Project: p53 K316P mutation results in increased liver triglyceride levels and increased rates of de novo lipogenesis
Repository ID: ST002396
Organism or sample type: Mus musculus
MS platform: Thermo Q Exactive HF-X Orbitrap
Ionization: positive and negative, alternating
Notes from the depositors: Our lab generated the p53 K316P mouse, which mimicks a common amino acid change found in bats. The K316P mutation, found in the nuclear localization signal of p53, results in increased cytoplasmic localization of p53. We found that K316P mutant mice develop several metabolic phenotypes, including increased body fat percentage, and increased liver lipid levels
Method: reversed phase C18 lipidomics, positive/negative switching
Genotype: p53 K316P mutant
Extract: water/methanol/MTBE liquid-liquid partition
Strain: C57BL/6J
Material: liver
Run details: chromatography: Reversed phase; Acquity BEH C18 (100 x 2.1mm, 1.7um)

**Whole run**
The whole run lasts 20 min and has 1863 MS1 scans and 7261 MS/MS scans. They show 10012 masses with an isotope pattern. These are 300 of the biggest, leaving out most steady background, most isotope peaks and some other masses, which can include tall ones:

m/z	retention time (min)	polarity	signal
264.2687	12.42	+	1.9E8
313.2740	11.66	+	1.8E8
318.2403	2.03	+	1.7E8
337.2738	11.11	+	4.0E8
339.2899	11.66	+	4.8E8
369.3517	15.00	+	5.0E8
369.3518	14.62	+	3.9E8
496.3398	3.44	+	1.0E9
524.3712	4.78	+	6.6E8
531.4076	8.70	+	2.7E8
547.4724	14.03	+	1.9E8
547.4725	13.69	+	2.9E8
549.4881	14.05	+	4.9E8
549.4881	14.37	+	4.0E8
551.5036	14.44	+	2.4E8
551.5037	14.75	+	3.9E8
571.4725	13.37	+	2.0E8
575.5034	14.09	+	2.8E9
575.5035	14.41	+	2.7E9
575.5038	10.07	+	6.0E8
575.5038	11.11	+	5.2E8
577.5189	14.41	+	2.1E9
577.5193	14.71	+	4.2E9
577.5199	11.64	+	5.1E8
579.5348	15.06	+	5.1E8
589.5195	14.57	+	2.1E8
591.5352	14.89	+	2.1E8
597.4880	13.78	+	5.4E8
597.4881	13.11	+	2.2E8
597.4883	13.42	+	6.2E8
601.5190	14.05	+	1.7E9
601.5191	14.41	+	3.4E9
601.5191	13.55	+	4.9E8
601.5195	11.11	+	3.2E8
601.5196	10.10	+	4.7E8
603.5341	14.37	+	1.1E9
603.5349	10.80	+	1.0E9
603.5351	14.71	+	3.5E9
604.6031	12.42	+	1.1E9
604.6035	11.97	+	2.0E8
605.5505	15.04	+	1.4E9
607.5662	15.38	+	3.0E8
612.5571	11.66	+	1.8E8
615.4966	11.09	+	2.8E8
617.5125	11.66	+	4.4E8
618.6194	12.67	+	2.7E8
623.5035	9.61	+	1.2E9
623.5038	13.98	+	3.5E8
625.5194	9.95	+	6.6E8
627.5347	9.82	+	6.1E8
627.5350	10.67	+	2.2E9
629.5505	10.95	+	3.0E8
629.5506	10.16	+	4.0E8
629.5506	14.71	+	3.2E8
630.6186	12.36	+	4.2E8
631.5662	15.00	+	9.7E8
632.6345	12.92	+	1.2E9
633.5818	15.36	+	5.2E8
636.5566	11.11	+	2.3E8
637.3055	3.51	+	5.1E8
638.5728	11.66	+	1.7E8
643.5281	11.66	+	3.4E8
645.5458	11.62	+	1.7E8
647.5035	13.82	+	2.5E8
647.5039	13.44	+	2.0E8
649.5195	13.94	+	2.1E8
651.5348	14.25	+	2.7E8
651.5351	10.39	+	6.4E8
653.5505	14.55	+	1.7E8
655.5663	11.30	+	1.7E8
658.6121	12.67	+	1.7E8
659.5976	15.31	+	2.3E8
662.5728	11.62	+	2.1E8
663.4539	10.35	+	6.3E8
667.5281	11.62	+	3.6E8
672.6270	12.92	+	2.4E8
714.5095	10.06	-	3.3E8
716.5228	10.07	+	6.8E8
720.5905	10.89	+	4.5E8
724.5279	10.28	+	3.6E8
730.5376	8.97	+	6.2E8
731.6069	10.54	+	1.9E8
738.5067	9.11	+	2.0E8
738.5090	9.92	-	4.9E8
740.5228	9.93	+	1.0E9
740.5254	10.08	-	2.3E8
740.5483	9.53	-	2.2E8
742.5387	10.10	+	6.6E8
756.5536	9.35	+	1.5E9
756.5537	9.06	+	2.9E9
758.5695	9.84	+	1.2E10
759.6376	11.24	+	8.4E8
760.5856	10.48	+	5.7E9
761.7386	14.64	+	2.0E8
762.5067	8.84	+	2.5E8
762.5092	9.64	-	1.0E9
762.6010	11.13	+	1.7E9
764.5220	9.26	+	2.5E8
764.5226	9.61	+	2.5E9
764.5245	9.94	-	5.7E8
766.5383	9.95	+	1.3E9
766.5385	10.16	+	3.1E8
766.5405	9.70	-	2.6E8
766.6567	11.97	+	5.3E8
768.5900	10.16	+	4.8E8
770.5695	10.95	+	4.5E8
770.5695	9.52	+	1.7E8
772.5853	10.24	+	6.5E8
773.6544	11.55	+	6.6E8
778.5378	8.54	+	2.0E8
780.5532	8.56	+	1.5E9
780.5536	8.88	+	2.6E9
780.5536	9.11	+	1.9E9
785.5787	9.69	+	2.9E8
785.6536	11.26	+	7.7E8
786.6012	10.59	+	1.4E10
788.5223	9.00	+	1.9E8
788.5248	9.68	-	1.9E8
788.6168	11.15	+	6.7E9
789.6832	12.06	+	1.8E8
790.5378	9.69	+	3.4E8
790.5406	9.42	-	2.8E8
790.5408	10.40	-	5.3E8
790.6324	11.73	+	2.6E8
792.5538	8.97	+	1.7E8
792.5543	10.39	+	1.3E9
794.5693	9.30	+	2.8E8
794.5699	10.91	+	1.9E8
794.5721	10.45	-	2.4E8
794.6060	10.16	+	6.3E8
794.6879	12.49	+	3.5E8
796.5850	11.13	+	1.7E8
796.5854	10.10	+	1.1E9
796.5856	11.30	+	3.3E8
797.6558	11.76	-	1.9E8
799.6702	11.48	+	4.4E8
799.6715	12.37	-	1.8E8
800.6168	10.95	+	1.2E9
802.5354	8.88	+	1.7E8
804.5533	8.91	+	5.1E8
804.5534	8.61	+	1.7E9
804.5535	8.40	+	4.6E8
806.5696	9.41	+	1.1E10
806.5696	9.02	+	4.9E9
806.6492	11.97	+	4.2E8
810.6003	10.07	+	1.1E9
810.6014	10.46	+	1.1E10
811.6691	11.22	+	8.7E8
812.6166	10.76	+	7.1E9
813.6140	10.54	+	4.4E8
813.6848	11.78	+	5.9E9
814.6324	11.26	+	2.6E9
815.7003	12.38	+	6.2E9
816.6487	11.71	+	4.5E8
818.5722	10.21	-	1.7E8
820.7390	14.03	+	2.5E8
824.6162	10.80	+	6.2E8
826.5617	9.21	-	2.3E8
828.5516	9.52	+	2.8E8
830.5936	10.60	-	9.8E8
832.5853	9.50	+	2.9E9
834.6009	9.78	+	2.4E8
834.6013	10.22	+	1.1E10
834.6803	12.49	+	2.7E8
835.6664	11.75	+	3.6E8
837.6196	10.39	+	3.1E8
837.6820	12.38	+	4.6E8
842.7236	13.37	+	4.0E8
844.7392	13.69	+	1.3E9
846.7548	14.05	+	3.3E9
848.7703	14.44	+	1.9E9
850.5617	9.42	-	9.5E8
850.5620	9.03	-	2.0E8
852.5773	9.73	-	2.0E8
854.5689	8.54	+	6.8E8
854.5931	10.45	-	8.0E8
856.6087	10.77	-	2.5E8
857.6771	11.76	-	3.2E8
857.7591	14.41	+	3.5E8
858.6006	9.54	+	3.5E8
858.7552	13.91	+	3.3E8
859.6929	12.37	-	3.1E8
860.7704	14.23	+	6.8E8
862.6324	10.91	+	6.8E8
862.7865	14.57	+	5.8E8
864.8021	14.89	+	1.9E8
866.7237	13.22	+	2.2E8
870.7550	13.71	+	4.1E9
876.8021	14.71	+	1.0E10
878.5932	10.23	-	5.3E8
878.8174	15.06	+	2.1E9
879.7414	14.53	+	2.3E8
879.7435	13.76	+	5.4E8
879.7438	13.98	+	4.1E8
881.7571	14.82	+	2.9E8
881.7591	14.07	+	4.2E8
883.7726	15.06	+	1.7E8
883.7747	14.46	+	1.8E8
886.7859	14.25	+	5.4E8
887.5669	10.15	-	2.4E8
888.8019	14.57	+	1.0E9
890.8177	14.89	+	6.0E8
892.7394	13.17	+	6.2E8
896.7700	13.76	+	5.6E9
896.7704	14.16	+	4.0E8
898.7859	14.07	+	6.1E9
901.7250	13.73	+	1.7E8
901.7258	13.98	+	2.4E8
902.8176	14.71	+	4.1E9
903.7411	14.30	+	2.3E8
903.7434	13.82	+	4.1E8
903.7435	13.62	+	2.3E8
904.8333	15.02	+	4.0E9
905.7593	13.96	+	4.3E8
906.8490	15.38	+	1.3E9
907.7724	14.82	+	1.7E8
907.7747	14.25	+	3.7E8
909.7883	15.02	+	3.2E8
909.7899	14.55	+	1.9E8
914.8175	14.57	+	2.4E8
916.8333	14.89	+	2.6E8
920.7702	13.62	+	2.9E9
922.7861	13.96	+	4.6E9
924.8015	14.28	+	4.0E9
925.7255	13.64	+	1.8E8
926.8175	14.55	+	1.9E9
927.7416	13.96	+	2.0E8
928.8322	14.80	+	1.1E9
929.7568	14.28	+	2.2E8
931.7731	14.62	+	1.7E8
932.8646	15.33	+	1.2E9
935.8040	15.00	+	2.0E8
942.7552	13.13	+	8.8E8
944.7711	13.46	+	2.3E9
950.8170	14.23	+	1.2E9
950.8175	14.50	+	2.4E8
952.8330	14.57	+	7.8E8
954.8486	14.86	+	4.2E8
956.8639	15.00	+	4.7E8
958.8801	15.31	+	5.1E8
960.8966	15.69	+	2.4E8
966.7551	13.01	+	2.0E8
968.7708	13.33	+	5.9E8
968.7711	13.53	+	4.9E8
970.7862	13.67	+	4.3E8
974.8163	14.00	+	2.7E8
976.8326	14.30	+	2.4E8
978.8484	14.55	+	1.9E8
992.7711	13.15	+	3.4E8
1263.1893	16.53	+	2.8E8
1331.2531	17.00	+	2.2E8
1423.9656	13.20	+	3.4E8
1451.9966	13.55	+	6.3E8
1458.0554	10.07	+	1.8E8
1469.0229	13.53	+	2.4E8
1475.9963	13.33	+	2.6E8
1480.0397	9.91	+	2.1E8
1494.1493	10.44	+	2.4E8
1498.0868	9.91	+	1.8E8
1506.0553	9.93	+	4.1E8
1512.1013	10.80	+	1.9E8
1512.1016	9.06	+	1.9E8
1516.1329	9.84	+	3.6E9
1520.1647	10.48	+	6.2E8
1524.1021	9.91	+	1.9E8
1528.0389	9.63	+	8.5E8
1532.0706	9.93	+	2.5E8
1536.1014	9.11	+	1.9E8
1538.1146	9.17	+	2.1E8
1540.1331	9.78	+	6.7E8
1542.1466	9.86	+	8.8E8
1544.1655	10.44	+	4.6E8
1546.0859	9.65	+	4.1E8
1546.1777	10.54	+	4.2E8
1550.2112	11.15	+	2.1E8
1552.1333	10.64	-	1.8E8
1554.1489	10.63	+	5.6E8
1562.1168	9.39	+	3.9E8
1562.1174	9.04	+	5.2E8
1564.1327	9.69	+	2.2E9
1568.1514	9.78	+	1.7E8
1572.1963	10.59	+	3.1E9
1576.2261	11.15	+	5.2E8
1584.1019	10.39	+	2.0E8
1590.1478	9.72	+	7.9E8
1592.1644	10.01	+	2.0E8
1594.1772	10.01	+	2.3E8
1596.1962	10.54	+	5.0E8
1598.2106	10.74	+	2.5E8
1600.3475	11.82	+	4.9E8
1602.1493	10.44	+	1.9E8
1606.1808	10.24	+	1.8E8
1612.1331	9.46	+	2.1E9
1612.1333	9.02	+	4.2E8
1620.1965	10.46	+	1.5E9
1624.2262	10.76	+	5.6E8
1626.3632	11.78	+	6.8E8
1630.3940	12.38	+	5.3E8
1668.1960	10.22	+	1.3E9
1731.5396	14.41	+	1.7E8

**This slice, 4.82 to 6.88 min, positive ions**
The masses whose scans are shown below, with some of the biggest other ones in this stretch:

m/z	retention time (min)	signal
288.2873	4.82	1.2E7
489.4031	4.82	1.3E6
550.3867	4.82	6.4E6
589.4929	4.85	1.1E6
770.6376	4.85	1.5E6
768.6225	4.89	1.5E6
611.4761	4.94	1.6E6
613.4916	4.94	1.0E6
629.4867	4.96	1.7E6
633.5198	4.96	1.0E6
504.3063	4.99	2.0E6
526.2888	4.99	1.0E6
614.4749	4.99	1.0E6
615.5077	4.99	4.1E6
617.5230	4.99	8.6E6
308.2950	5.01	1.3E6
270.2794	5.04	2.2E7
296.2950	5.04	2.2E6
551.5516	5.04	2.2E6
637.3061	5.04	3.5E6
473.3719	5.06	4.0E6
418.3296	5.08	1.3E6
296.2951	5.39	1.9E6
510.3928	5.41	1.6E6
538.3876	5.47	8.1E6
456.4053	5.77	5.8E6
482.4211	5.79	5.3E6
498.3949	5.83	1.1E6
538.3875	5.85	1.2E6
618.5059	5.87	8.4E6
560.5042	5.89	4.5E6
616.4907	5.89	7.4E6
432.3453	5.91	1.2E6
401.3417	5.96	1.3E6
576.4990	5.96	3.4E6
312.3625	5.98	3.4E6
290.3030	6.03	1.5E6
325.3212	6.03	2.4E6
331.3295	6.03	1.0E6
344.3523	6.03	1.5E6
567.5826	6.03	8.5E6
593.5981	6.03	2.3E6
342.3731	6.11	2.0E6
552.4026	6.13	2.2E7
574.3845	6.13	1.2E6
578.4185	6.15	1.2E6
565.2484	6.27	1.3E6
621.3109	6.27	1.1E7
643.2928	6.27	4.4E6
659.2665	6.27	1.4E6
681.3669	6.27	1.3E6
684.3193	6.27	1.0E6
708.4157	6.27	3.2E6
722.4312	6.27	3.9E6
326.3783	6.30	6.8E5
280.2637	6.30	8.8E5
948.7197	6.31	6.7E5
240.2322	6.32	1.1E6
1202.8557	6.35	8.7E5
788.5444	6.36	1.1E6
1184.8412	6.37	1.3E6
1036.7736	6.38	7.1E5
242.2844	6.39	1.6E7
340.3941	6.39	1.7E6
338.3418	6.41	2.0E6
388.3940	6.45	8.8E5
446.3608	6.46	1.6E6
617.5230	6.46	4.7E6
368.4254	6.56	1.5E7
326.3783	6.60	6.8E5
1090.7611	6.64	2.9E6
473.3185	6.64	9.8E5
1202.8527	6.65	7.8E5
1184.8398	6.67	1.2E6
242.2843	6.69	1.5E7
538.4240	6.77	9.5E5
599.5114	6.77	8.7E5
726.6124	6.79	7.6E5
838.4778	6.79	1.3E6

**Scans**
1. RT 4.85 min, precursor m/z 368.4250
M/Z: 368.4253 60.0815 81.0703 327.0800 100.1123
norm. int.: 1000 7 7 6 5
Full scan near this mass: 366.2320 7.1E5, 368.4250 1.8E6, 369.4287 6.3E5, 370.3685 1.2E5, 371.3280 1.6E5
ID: Best ion formula, uncertain: C25H54N+.

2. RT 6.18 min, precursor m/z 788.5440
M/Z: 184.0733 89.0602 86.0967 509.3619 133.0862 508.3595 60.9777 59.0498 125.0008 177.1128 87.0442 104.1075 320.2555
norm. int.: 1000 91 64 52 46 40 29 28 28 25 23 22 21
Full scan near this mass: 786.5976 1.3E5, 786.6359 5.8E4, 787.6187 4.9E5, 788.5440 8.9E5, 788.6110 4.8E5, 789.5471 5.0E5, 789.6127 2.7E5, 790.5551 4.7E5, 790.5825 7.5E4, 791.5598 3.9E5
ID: Probably PS 36:2, C42H78NO10P, as [M+H]+.

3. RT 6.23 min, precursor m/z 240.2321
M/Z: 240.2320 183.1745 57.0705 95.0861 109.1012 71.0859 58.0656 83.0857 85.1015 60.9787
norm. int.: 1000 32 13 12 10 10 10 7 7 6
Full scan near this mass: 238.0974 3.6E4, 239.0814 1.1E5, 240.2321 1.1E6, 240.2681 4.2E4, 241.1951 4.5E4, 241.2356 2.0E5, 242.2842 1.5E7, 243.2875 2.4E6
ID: Composition C15H30NO+; not identified further.

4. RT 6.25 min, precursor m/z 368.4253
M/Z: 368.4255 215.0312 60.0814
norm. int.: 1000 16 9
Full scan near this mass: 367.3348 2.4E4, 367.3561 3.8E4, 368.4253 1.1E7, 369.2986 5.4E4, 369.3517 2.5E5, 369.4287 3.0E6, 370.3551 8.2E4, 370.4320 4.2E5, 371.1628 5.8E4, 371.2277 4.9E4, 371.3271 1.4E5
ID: Best ion formula, uncertain: C25H54N+.

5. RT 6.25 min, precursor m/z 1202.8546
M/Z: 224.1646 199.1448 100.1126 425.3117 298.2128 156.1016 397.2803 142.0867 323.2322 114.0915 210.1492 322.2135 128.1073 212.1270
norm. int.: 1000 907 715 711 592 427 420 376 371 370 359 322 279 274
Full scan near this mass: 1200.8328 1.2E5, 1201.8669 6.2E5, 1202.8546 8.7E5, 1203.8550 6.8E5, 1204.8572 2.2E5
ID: Ion C62H112N11O12+, likely [M+H]+ of C62H111N11O12; structure open. Likely class: Peptidomimetics.

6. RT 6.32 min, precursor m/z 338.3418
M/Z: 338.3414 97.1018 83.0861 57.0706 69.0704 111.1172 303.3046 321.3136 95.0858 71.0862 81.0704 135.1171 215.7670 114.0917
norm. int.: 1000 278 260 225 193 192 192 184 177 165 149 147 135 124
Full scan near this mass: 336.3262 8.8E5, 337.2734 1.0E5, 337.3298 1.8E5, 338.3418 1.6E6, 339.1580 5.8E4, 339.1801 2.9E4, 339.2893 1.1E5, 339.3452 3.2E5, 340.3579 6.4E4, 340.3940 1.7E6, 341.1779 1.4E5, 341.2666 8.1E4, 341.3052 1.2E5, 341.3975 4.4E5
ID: Assigned ions: 97.1018 C7H13+, 83.0861 C6H11+, 57.0706 C4H9+. FA 22:1 amide, C22H43NO, [M+H]+ (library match). The chain is known only by its carbons and double bonds. Class: fatty acid amide.

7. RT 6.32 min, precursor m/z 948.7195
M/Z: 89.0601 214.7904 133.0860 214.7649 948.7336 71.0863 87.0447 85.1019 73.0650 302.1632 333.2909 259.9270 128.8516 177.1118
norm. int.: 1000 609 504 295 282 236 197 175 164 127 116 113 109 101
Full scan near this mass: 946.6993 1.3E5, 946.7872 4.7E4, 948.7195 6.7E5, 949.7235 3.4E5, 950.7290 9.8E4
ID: Ion C48H102NO16+, likely [M+NH4]+ of C48H98O16; structure open. A better scan would help confirm this.
Ranked candidates for C48H98O16 [M+NH4]+: CCCCCCCCCCCCCCCCCCOCCOCCOCCOCCOCCOCCOCCOCCOCCOCCOCCOCCOCCOCCOCCO, p=0.39; something else, p=0.61

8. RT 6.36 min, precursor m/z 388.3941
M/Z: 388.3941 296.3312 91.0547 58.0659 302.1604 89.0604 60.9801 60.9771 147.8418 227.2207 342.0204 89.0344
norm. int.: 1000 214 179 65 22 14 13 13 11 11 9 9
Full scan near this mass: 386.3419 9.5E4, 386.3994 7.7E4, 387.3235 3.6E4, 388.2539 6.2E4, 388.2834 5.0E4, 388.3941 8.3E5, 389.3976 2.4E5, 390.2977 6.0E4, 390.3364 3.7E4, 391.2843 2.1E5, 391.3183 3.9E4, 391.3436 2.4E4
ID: [M]+ of C27H50N: N-Benzyldimethylstearyl ammonium, CCCCCCCCCCCCCCCCCC[N+](C)(C)Cc1ccccc1, or an isomer much like it. Likely class: Benzene and substituted derivatives.

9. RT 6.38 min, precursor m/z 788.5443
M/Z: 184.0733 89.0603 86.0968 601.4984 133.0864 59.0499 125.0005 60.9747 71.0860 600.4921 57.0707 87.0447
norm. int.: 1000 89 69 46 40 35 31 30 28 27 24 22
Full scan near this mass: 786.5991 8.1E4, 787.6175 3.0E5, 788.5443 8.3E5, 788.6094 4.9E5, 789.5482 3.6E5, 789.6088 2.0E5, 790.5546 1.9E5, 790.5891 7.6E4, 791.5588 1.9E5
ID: Probably PS 36:2, C42H78NO10P, as [M+H]+.

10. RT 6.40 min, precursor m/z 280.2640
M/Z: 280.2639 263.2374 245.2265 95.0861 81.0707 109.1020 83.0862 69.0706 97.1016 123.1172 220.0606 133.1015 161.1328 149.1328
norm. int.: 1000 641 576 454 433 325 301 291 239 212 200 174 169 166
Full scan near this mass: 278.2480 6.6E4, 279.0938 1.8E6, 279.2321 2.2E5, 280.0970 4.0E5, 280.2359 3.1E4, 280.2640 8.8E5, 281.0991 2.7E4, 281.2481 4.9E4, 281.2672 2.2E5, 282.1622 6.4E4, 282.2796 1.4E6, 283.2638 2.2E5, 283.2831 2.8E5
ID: Precursor loses NH3 to 263.2374, H2O + NH3 to 245.2265. Composition C18H34NO+; not identified further. Likely class: Fatty Acyls.

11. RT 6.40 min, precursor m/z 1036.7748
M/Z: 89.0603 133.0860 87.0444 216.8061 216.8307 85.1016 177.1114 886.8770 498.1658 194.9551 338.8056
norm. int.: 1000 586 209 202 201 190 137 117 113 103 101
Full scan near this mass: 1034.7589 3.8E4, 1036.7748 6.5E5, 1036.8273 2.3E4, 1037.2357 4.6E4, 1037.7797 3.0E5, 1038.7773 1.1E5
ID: Ion C52H110NO18+, likely [M+NH4]+ of C52H106O18; structure open.
Ranked candidates for C52H106O18 [M+NH4]+: CCCCCCCCCCCCCCCCCCOCCOCCOCCOCCOCCOCCOCCOCCOCCOCCOCCOCCOCCOCCOCCOCCOCCO, p=0.48; something else, p=0.52

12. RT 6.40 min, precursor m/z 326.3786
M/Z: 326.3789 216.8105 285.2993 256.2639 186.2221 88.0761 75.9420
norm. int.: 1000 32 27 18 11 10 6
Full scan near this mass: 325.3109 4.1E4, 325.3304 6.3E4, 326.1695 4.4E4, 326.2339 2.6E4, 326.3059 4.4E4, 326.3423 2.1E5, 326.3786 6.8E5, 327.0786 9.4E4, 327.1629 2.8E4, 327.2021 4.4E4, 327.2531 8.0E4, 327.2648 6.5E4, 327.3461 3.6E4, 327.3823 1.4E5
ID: Best ion formula, uncertain: C22H48N+.

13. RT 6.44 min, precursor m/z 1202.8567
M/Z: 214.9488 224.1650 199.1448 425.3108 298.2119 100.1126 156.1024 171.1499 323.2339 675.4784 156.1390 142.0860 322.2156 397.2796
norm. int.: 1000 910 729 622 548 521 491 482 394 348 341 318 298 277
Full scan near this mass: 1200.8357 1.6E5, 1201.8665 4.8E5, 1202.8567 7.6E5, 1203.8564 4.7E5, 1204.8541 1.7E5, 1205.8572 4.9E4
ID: Fragments with one fitting formula: 171.1499 C9H19N2O+, 156.1390 C9H18NO+, 156.1024 C8H14NO2+, 100.1126 C6H14N+.

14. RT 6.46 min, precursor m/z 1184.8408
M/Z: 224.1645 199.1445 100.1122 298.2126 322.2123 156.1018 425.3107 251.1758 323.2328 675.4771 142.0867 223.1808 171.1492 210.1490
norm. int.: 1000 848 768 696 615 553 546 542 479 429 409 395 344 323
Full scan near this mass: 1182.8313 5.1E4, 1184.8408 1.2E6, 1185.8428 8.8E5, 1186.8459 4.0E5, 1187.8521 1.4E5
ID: [M+H]+ of C62H109N11O11; a weak lead is CC=CCC(C)C=C1C(=O)NC(CC)C(=O)N(C)CC(=O)N(C)C(CC(C)C)C(=O)NC(C(C)C)C(=O)N(C)C(CC(C)C)C(=O)NC(C)C(=O)NC(C)C(=O)N(C)C(CC(C)C)C(=O)N(C)C(CC(C)C)C(=O)N(C)C(C(C)C)C(=O)N1C or something close to it.
Ranked candidates: CC=CCC(C)C=C1C(=O)NC(CC)C(=O)N(C)CC(=O)N(C)C(CC(C)C)C(=O)NC(C(C)C)C(=O)N(C)C(CC(C)C)C(=O)NC(C)C(=O)NC(C)C(=O)N(C)C(CC(C)C)C(=O)N(C)C(CC(C)C)C(=O)N(C)C(C(C)C)C(=O)N1C as [M+H]+, p=0.21; CC=CCC(C)C1CC(C)C2C(=O)N(C)C1C(=O)NC(CC)C(=O)N(C)CC(=O)N(C)C(CC(C)C)C(=O)NC(C(C)C)C(=O)N(C)C(CC(C)C)C(=O)NC(C)C(=O)NC(C)C(=O)N(C)C(CC(C)C)C(=O)N(C)C(CC(C)C)C(=O)N2C as [M+H]+, p=0.05; Isocyclosporin A, CC=CCC(C)C1OC(=O)C(C(C)C)N(C)C(=O)C(CC(C)C)N(C)C(=O)C(CC(C)C)N(C)C(=O)C(C)NC(=O)C(C)NC(=O)C(CC(C)C)N(C)C(=O)C(C(C)C)NC(=O)C(CC(C)C)N(C)C(=O)CN(C)C(=O)C(CC)NC(=O)C1NC as [M+H-H2O]+, p=0.03; something else, p=0.71

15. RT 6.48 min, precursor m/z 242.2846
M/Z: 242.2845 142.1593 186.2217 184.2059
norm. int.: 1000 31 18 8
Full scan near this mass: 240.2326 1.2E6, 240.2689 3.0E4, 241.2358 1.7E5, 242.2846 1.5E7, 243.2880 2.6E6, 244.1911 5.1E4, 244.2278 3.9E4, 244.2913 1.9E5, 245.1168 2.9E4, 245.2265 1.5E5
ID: Precursor loses C4H8 to 186.2217. [M]+ of C16H36N; probably Tetrabutylammonium, CCCC[N+](CCCC)(CCCC)CCCC or a near isomer. Likely class: Organonitrogen compounds.
Ranked candidates for C16H36N [M]+: Tetrabutylammonium, CCCC[N+](CCCC)(CCCC)CCCC, p=0.48; something else, p=0.52

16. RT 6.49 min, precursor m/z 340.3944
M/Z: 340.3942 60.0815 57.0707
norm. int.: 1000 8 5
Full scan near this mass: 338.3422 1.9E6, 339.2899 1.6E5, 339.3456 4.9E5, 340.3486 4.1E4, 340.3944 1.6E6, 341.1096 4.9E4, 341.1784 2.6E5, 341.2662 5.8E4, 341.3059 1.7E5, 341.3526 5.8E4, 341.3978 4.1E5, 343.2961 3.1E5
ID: Best ion formula, uncertain: C23H50N+.

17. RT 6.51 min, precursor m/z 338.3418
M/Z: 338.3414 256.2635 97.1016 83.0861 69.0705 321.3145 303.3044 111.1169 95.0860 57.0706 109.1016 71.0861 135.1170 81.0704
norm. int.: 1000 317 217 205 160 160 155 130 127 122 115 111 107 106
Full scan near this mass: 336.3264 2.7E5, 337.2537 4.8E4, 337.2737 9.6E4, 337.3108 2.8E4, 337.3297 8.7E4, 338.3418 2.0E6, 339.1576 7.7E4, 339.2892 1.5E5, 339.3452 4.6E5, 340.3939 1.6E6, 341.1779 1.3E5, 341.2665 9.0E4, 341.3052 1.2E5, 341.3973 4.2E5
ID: Precursor loses H2O + NH3 to 303.3044. Fragments: 303.3044 C22H39+, 256.2635 C16H34NO+, 111.1169 C8H15+, 97.1016 C7H13+, 83.0861 C6H11+, 69.0705 C5H9+. Ion C22H44NO+, likely [M+H]+ of C22H43NO; structure open.

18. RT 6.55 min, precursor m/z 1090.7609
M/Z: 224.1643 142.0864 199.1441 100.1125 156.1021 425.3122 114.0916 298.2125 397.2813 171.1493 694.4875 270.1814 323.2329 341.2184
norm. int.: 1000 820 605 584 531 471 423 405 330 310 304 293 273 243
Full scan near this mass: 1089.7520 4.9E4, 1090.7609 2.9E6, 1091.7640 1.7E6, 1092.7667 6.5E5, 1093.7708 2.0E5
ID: Ion C55H100N11O11+, likely [M+H]+ of C55H99N11O11; structure open.
Ranked candidates for C55H99N11O11 [M+H]+: CCC1NC(=O)CN(C)C(=O)C(C(C)C)N(C)C(=O)C(CC(C)C)N(C)C(=O)C(CC(C)C)N(C)C(=O)C(C)NC(=O)C(C)NC(=O)C(CC(C)C)N(C)C(=O)C(C(C)C)NC(=O)C(CC(C)C)N(C)C(=O)CN(C)C1=O, p=0.17; something else, p=0.83

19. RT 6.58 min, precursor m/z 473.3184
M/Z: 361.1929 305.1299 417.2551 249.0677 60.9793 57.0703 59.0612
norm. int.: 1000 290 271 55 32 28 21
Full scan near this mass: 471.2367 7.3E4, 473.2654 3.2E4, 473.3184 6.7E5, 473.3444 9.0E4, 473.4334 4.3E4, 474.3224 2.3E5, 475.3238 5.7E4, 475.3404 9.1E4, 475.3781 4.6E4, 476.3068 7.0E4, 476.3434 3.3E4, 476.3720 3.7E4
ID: Assigned product ions: 361.1929 C21H30O3P+, 305.1299 C17H22O3P+. Best ion formula, uncertain: C29H46O3P+. Likely class: Benzene and substituted derivatives.

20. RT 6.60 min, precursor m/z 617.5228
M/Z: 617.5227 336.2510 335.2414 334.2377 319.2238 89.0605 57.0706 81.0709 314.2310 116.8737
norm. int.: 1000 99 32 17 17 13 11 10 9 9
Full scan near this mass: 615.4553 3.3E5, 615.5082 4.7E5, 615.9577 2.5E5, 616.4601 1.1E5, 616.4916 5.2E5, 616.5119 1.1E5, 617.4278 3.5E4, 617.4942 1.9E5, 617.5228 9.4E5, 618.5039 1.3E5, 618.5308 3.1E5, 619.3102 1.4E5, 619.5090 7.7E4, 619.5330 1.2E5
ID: Fragments with one fitting formula: 89.0605 C4H9O2+, 57.0706 C4H9+.

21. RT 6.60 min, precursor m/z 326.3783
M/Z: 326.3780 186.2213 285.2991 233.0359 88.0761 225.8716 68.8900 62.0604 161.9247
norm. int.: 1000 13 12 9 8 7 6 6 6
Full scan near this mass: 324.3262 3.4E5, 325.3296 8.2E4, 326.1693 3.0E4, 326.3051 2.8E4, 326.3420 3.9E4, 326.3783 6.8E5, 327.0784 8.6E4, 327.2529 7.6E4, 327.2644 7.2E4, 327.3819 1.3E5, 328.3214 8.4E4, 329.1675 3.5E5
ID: Composition C22H48N+; not identified further.

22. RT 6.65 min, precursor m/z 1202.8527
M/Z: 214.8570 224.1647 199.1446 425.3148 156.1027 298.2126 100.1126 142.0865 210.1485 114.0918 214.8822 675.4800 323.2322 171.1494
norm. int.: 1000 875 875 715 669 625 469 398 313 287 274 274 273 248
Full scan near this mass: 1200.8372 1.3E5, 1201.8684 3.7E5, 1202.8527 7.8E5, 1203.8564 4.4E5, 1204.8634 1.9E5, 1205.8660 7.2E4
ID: Assigned ions: 224.1647 C13H22NO2+, 199.1446 C10H19N2O2+, 156.1027 C8H14NO2+. Ion C62H112N11O12+, likely [M+H]+ of C62H111N11O12; structure open. Likely class: Peptidomimetics.

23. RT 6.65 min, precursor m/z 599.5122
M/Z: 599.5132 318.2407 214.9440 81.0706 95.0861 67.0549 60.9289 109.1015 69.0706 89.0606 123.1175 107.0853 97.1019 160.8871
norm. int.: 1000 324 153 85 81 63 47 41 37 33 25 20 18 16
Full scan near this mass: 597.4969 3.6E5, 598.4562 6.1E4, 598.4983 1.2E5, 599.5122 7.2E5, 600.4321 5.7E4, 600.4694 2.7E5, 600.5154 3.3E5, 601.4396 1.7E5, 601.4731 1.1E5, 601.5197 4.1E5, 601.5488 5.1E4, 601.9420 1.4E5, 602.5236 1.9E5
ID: Fragments with one fitting formula: 109.1015 C8H13+, 95.0861 C7H11+, 81.0706 C6H9+, 69.0706 C5H9+, 67.0549 C5H7+.

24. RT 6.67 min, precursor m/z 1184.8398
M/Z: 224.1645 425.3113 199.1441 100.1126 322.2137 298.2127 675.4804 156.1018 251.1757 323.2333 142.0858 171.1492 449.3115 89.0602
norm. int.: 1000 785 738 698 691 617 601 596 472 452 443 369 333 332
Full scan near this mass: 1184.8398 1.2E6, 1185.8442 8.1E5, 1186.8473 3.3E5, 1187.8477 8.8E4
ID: Assigned product ions: 322.2137 C17H28N3O3+, 224.1645 C13H22NO2+, 199.1441 C10H19N2O2+, 100.1126 C6H14N+. [M+H]+ of C62H109N11O11; a weak lead is CC=CCC(C)C=C1C(=O)NC(CC)C(=O)N(C)CC(=O)N(C)C(CC(C)C)C(=O)NC(C(C)C)C(=O)N(C)C(CC(C)C)C(=O)NC(C)C(=O)NC(C)C(=O)N(C)C(CC(C)C)C(=O)N(C)C(CC(C)C)C(=O)N(C)C(C(C)C)C(=O)N1C or something close to it.
Ranked candidates: CC=CCC(C)C=C1C(=O)NC(CC)C(=O)N(C)CC(=O)N(C)C(CC(C)C)C(=O)NC(C(C)C)C(=O)N(C)C(CC(C)C)C(=O)NC(C)C(=O)NC(C)C(=O)N(C)C(CC(C)C)C(=O)N(C)C(CC(C)C)C(=O)N(C)C(C(C)C)C(=O)N1C as [M+H]+, p=0.21; CC=CCC(C)C1CC(C)C2C(=O)N(C)C1C(=O)NC(CC)C(=O)N(C)CC(=O)N(C)C(CC(C)C)C(=O)NC(C(C)C)C(=O)N(C)C(CC(C)C)C(=O)NC(C)C(=O)NC(C)C(=O)N(C)C(CC(C)C)C(=O)N(C)C(CC(C)C)C(=O)N2C as [M+H]+, p=0.05; Isocyclosporin A, CC=CCC(C)C1OC(=O)C(C(C)C)N(C)C(=O)C(CC(C)C)N(C)C(=O)C(CC(C)C)N(C)C(=O)C(C)NC(=O)C(C)NC(=O)C(CC(C)C)N(C)C(=O)C(C(C)C)NC(=O)C(CC(C)C)N(C)C(=O)CN(C)C(=O)C(CC)NC(=O)C1NC as [M+H-H2O]+, p=0.03; something else, p=0.71

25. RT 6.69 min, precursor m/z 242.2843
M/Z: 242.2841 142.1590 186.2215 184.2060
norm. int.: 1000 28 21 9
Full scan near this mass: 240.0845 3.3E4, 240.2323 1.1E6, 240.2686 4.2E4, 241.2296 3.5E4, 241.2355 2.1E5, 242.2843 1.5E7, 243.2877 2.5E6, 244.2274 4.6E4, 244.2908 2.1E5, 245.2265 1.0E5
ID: Precursor loses C4H8 to 186.2215. Assigned product ions: 186.2215 C12H28N+, 184.2060 C12H26N+, 142.1590 C9H20N+. [M]+ of C16H36N; probably Tetrabutylammonium, CCCC[N+](CCCC)(CCCC)CCCC or a near isomer. Likely class: Organonitrogen compounds.
Ranked candidates for C16H36N [M]+: Tetrabutylammonium, CCCC[N+](CCCC)(CCCC)CCCC, p=0.48; something else, p=0.52

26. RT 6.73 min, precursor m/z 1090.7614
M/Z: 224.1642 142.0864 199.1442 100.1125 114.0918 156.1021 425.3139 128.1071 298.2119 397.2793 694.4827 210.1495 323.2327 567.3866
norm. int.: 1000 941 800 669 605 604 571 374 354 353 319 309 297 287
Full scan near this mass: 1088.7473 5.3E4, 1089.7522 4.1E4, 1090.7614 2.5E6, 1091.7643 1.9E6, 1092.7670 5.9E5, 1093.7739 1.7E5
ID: Assigned product ions: 199.1442 C10H19N2O2+, 142.0864 C7H12NO2+, 100.1125 C6H14N+. Ion C55H100N11O11+, likely [M+H]+ of C55H99N11O11; structure open.
Ranked candidates for C55H99N11O11 [M+H]+: CCC1NC(=O)CN(C)C(=O)C(C(C)C)N(C)C(=O)C(CC(C)C)N(C)C(=O)C(CC(C)C)N(C)C(=O)C(C)NC(=O)C(C)NC(=O)C(CC(C)C)N(C)C(=O)C(C(C)C)NC(=O)C(CC(C)C)N(C)C(=O)CN(C)C1=O, p=0.17; something else, p=0.83

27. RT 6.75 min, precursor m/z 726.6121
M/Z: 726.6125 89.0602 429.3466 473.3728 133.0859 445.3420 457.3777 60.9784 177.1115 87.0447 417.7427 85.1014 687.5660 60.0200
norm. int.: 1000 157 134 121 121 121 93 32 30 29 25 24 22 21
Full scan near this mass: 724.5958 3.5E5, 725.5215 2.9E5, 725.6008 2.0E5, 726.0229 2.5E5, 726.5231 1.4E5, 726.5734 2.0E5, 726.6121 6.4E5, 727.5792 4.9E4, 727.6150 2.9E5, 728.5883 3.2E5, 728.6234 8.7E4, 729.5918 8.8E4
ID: Fragments with one fitting formula: 89.0602 C4H9O2+, 87.0447 C4H7O2+, 85.1014 C6H13+.

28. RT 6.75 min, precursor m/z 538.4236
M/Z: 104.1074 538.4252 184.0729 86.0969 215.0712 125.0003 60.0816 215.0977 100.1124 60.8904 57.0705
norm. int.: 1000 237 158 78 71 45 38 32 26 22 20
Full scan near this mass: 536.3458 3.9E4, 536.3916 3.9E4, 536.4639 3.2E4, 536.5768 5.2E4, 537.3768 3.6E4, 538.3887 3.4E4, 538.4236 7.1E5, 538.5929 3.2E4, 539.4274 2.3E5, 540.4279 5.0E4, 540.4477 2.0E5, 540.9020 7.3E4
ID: Ion C28H61NO6P+, likely [M+H]+ of C28H60NO6P; structure open. Likely class: Glycerophospholipids.

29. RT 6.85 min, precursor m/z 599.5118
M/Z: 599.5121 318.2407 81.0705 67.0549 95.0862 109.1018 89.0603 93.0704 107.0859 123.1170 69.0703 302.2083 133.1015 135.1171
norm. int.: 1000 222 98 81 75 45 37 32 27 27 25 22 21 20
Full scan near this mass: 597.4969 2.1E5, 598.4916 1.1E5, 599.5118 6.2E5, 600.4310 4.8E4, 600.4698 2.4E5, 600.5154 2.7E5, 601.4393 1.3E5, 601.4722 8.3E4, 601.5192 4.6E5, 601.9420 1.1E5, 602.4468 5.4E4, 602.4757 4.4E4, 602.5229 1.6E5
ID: Fragments with one fitting formula: 109.1018 C8H13+, 95.0862 C7H11+, 89.0603 C4H9O2+, 81.0705 C6H9+, 67.0549 C5H7+. Tentative formulas, best first: C33H67N4O5+ 0.11.

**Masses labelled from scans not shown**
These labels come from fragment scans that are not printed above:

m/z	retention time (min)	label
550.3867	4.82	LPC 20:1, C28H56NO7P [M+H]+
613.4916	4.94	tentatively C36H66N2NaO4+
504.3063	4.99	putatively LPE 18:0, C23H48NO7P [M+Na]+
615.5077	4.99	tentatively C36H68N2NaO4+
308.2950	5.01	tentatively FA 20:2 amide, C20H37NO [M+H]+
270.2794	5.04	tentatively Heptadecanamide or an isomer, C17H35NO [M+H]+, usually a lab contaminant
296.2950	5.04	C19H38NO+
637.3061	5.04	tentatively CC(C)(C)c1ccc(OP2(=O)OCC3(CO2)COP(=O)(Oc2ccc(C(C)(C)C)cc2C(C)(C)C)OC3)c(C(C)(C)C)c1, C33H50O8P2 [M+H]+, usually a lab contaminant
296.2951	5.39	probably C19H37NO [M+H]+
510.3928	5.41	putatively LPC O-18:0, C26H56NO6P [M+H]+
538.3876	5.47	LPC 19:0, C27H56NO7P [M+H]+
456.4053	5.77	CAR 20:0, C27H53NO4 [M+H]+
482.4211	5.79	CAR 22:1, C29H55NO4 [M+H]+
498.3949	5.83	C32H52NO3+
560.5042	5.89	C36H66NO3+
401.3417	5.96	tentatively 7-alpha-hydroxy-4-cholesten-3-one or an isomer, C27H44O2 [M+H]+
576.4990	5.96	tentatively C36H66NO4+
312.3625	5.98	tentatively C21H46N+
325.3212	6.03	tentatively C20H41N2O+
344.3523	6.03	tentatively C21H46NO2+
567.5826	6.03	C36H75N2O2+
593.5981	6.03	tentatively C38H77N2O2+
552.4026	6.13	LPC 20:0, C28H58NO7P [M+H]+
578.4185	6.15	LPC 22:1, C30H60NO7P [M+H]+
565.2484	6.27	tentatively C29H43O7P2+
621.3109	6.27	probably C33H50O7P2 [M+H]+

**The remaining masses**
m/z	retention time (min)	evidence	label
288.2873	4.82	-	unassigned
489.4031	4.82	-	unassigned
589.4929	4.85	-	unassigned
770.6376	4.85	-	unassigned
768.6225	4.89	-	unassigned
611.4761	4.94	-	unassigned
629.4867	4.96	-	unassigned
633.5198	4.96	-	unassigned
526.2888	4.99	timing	probably [M+2Na-H]+ of the molecule that gives 504.3063 (putatively LPE 18:0)
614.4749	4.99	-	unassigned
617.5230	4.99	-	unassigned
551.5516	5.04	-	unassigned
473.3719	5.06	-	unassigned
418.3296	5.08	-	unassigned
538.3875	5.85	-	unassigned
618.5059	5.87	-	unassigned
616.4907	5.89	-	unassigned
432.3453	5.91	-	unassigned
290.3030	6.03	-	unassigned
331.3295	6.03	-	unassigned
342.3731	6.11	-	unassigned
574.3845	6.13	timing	probably [M+Na]+ of the molecule that gives 552.4026 (LPC 20:0)
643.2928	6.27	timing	probably [M+Na]+ of the molecule that gives 621.3109 (C33H50O7P2)
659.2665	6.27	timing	probably [M+K]+ of the molecule that gives 621.3109 (C33H50O7P2)
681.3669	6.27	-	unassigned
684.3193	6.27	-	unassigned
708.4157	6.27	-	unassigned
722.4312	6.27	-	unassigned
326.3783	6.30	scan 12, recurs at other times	tentatively C22H48N+ (perhaps background, or a peak's tail)
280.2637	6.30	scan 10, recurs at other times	C18H34NO+ (perhaps background, or a peak's tail)
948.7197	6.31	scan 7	probably C48H98O16 [M+NH4]+
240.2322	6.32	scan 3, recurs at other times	C15H30NO+ (perhaps background, or a peak's tail)
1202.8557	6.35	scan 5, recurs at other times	probably C62H111N11O12 [M+H]+ (perhaps background, or a peak's tail)
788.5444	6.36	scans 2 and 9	likely PS 36:2, C42H78NO10P [M+H]+
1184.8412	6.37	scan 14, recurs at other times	tentatively CC=CCC(C)C=C1C(=O)NC(CC)C(=O)N(C)CC(=O)N(C)C(CC(C)C)C(=O)NC(C(C)C)C(=O)N(C)C(CC(C)C)C(=O)NC(C)C(=O)NC(C)C(=O)N(C)C(CC(C)C)C(=O)N(C)C(CC(C)C)C(=O)N(C)C(C(C)C)C(=O)N1C or an isomer, C62H109N11O11 [M+H]+ (perhaps background, or a peak's tail)
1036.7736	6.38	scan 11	probably C52H106O18 [M+NH4]+
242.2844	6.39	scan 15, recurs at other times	likely Tetrabutylammonium or an isomer, C16H36N [M]+, usually a lab contaminant (perhaps background, or a peak's tail)
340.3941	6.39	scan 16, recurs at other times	tentatively C23H50N+ (perhaps background, or a peak's tail)
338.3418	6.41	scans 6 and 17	putatively FA 22:1 amide, C22H43NO [M+H]+, usually a lab contaminant
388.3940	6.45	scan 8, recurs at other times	N-Benzyldimethylstearyl ammonium or an isomer, C27H50N [M]+, usually a lab contaminant (perhaps background, or a peak's tail)
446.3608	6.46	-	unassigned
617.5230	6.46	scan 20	unassigned
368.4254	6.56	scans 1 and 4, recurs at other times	tentatively C25H54N+ (perhaps background, or a peak's tail)
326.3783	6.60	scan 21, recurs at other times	probably C22H48N+ (perhaps background, or a peak's tail)
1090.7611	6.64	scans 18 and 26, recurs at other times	probably C55H99N11O11 [M+H]+ (perhaps background, or a peak's tail)
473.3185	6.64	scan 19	tentatively C29H46O3P+
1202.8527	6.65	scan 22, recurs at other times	probably C62H111N11O12 [M+H]+ (perhaps background, or a peak's tail)
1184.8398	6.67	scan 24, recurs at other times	tentatively CC=CCC(C)C=C1C(=O)NC(CC)C(=O)N(C)CC(=O)N(C)C(CC(C)C)C(=O)NC(C(C)C)C(=O)N(C)C(CC(C)C)C(=O)NC(C)C(=O)NC(C)C(=O)N(C)C(CC(C)C)C(=O)N(C)C(CC(C)C)C(=O)N(C)C(C(C)C)C(=O)N1C or an isomer, C62H109N11O11 [M+H]+ (perhaps background, or a peak's tail)
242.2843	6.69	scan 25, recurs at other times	likely Tetrabutylammonium or an isomer, C16H36N [M]+, usually a lab contaminant (perhaps background, or a peak's tail)
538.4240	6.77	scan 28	probably C28H60NO6P [M+H]+
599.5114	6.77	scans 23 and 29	unassigned
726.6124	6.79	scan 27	unassigned
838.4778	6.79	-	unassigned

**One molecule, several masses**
- At 4.99 min, 2 masses probably come from one molecule, putatively LPE 18:0 (C23H48NO7P): 504.3063 [M+Na]+ and 526.2888 [M+2Na-H]+.
- At 6.13 min, 2 masses probably come from one molecule, LPC 20:0 (C28H58NO7P): 552.4026 [M+H]+ and 574.3845 [M+Na]+.
- At 6.27 min, 3 masses probably come from one molecule, C33H50O7P2: 621.3109 [M+H]+, 643.2928 [M+Na]+ and 659.2665 [M+K]+.